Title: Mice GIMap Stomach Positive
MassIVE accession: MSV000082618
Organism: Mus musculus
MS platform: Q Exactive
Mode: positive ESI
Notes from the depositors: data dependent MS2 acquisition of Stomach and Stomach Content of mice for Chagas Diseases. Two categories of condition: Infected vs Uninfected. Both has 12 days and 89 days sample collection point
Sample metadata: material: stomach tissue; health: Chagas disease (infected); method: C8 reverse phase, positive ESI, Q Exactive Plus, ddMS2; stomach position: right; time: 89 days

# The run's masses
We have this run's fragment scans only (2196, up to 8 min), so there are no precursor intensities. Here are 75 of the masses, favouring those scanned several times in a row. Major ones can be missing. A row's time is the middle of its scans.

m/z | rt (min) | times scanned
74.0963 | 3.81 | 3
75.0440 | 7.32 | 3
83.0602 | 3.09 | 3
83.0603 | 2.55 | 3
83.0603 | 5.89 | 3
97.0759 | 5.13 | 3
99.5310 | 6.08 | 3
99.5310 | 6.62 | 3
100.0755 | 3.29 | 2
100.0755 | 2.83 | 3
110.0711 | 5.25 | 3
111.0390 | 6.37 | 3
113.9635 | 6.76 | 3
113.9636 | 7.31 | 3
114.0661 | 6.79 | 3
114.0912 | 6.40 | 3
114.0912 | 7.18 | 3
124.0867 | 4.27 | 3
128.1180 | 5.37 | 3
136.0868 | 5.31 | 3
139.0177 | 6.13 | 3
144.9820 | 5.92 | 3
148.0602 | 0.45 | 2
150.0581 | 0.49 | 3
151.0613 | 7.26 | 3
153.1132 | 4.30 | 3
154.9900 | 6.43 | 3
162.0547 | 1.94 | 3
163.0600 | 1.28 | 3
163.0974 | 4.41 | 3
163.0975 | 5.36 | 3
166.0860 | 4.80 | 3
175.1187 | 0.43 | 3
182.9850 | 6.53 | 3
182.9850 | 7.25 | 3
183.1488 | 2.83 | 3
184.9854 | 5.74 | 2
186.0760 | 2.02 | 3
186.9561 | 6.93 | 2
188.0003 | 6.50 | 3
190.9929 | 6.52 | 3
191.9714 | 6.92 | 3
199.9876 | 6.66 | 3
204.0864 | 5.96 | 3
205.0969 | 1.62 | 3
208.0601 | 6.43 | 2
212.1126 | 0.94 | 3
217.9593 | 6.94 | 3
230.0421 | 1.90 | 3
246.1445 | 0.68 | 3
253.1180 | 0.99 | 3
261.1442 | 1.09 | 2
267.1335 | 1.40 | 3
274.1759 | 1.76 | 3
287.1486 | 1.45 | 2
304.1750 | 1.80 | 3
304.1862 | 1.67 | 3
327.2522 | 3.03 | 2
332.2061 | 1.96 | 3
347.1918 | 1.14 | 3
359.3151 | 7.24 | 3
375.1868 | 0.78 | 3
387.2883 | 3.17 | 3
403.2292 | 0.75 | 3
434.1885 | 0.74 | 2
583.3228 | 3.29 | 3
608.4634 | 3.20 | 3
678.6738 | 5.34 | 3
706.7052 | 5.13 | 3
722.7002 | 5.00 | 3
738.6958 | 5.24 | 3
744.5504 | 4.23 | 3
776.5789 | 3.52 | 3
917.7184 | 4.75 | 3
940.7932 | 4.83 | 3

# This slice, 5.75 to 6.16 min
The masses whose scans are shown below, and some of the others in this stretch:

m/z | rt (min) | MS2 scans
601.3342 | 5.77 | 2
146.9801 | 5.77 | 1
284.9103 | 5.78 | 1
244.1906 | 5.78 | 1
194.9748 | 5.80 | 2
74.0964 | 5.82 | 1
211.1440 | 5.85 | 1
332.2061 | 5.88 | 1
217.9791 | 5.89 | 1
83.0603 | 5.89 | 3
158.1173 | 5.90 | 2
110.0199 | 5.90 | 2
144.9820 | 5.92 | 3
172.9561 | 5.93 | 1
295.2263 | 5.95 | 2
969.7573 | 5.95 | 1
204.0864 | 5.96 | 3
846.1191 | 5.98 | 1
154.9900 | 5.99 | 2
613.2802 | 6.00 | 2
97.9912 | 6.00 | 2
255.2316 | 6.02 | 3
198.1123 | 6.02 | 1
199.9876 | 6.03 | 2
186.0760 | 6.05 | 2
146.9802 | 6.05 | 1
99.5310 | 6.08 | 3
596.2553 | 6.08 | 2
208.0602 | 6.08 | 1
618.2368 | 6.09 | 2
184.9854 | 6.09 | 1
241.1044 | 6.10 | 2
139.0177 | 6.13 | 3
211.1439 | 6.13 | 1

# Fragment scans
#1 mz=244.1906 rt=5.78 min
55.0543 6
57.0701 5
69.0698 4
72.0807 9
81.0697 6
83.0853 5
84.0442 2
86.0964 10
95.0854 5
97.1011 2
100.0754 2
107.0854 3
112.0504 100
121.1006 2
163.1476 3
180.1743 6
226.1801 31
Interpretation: Likely formula C13H25NO3 ([M+H]+, ion C13H26NO3+).

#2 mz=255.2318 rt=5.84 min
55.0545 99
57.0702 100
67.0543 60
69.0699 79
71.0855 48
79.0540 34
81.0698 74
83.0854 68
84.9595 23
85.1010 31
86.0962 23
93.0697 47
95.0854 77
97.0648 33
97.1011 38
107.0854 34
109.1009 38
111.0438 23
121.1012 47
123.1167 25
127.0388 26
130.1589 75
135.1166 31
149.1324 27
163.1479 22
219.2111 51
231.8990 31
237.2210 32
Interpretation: Neutral losses: H2O to 237.2210, 2 H2O to 219.2111. Small ions: 123.1167 C9H15+, 109.1009 C8H13+, 97.1011 C7H13+, 97.0648 C6H9O+, 95.0854 C7H11+, 85.1010 C6H13+, 83.0854 C6H11+, 81.0698 C6H9+, 71.0855 C5H11+, 69.0699 C5H9+, 67.0543 C5H7+, 57.0702 C4H9+, 55.0545 C4H7+.

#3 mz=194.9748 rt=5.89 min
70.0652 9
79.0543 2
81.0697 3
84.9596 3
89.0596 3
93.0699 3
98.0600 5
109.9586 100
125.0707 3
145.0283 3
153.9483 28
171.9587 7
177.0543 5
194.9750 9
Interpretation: Likely inorganic or metal-containing ion. A better scan would help confirm this. (p = 0.78)

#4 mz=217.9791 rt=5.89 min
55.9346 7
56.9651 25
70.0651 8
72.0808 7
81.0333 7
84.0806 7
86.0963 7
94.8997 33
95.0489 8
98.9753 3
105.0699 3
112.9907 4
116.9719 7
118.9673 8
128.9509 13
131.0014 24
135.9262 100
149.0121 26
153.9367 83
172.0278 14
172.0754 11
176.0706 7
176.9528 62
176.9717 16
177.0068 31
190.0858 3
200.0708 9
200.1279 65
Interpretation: Likely inorganic or metal-containing ion. (p = 0.80)

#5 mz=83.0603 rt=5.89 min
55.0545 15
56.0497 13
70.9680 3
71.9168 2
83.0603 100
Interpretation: Likely formula C4H6N2 ([M+H]+, ion C4H7N2+).

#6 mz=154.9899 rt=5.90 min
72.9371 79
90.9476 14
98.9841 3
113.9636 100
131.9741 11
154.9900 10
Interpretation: Likely inorganic or metal-containing ion. (p = 0.80)

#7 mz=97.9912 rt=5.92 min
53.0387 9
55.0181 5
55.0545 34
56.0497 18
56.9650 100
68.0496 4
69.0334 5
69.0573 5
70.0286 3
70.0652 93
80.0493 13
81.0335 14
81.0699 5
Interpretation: Unassigned.

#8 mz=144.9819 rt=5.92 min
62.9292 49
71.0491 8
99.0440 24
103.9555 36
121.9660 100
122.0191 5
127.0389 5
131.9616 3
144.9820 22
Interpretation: Likely inorganic or metal-containing ion. A better scan would help confirm this. (p = 0.78)

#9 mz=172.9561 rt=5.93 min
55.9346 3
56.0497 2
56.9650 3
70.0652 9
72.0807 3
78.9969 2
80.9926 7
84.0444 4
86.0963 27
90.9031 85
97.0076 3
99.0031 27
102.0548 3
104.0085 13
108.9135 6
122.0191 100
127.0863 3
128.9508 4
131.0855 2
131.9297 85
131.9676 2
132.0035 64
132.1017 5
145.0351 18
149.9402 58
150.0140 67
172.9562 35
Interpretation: Likely inorganic or metal-containing ion. A better scan would help confirm this. (p = 0.78)

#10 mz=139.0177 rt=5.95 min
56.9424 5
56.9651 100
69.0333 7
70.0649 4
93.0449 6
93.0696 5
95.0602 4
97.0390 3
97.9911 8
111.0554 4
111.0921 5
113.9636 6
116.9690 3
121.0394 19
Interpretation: Probably not a sample metabolite as such: calcium adduct ion, CaC4H7N2O+. A better scan would help confirm this. (p = 0.90)

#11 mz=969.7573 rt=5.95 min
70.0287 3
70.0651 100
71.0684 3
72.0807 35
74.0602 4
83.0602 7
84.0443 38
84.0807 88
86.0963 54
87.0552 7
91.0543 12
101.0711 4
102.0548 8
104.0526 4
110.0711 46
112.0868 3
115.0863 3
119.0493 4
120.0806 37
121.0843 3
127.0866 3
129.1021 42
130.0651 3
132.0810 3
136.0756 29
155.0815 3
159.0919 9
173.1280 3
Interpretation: Small ions: 159.0919 C10H11N2+, 136.0756 C8H10NO+, 129.1021 C6H13N2O+, 120.0806 C8H10N+, 110.0711 C5H8N3+, 102.0548 C4H8NO2+, 91.0543 C7H7+, 87.0552 C3H7N2O+, 86.0963 C5H12N+, 84.0807 C5H10N+, 84.0443 C4H6NO+, 83.0602 C4H7N2+, 72.0807 C4H10N+, 70.0651 C4H8N+.

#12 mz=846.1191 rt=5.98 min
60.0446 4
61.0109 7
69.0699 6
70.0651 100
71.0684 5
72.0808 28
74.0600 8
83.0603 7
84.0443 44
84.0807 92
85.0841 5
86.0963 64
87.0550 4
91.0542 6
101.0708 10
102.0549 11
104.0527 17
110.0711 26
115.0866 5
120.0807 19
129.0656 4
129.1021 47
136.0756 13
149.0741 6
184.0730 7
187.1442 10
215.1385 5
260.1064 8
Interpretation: Small ions: 136.0756 C8H10NO+, 129.1021 C6H13N2O+, 120.0807 C8H10N+, 110.0711 C5H8N3+, 102.0549 C4H8NO2+, 101.0708 C4H9N2O+, 91.0542 C7H7+, 86.0963 C5H12N+, 84.0807 C5H10N+, 84.0443 C4H6NO+, 83.0603 C4H7N2+, 74.0600 C3H8NO+, 72.0808 C4H10N+, 70.0651 C4H8N+, 69.0699 C5H9+.

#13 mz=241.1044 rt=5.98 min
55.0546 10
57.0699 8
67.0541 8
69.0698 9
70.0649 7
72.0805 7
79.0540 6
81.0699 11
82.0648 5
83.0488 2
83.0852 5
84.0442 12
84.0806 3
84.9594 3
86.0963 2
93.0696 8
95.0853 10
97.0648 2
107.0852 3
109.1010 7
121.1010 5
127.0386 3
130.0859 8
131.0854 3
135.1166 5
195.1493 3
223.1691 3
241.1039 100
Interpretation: Small ions: 131.0854 C10H11+, 130.0859 C6H12NO2+, 109.1010 C8H13+, 97.0648 C6H9O+, 95.0853 C7H11+, 86.0963 C5H12N+, 84.0806 C5H10N+, 84.0442 C4H6NO+, 83.0852 C6H11+, 83.0488 C5H7O+, 82.0648 C5H8N+, 81.0699 C6H9+, 79.0540 C6H7+, 72.0805 C4H10N+, 70.0649 C4H8N+, 69.0698 C5H9+, 67.0541 C5H7+, 57.0699 C4H9+, 55.0546 C4H7+.

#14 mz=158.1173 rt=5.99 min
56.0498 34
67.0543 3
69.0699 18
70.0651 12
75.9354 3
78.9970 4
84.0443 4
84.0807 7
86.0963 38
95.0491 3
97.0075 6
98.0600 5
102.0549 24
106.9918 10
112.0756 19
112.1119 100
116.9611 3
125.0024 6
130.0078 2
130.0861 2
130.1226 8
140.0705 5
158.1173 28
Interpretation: Likely formula C8H15NO2 ([M+H]+, ion C8H16NO2+). (p = 0.86).
Candidates for C8H15NO2 [M+H]+, with the chance of each:
2-(ethenylamino)-4-methylpentanoic acid, C=CNC(CC(C)C)C(=O)O 0.13
2-methyl-4-(2-methylpropyl)-1,3-oxazolidin-5-one, CC(C)CC1NC(C)OC1=O 0.04
other 0.83
Peak formulas, by exact mass:
56.0498: C3H6N+
69.0699: C5H9+
70.0651: C4H8N+
84.0443: C4H6NO+
84.0807: C5H10N+
86.0963: C5H12N+
98.0600: C5H8NO+
102.0549: C4H8NO2+
112.0756: C6H10NO+
112.1119: C7H14N+
130.1226: C7H16NO+
158.1173: C8H16NO2+ (precursor)

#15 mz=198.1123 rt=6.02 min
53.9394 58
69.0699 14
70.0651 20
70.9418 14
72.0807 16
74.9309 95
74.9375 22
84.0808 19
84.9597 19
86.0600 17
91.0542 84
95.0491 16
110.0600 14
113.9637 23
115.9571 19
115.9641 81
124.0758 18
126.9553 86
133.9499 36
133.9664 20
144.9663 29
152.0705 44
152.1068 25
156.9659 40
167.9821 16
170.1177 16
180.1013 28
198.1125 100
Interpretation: Ion formula probably C10H16NO3+.

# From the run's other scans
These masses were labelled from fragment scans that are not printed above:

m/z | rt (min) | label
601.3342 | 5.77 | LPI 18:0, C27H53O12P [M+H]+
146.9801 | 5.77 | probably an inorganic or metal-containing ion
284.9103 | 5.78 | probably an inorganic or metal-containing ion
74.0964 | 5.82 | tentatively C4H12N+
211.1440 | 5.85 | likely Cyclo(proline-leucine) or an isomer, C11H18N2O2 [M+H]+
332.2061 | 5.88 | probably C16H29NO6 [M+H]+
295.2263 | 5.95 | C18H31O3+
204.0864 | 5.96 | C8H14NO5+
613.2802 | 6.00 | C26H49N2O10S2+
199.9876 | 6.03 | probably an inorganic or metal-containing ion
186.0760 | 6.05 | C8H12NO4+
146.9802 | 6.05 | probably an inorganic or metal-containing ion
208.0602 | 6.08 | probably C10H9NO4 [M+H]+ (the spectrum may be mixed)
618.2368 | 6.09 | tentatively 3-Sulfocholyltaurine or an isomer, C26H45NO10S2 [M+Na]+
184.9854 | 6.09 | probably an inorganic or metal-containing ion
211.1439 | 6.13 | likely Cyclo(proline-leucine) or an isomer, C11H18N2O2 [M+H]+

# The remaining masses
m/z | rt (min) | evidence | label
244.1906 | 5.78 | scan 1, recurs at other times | probably C13H25NO3 [M+H]+ (perhaps background, or a peak's tail)
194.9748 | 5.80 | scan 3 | probably an inorganic or metal-containing ion
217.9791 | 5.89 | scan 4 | probably an inorganic or metal-containing ion
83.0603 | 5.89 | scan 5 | probably C4H6N2 [M+H]+
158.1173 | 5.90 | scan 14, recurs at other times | probably C8H15NO2 [M+H]+ (perhaps background, or a peak's tail)
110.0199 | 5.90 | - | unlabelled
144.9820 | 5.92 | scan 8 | probably an inorganic or metal-containing ion
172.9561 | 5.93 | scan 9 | probably an inorganic or metal-containing ion
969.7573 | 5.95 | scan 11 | unlabelled
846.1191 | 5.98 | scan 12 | unlabelled
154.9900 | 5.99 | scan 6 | probably an inorganic or metal-containing ion
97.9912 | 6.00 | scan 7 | unlabelled
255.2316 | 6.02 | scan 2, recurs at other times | unlabelled (perhaps background, or a peak's tail)
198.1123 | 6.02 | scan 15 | tentatively C10H16NO3+
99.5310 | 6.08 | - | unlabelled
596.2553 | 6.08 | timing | probably [M+H]+ of the molecule that gives 618.2368 (tentatively 3-Sulfocholyltaurine or an isomer)
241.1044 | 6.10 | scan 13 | unlabelled
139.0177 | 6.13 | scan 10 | probably a calcium adduct ion

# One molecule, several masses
- At 6.09 min, 2 masses probably come from one molecule, tentatively 3-Sulfocholyltaurine or an isomer (C26H45NO10S2): 618.2368 [M+Na]+ and 596.2553 [M+H]+.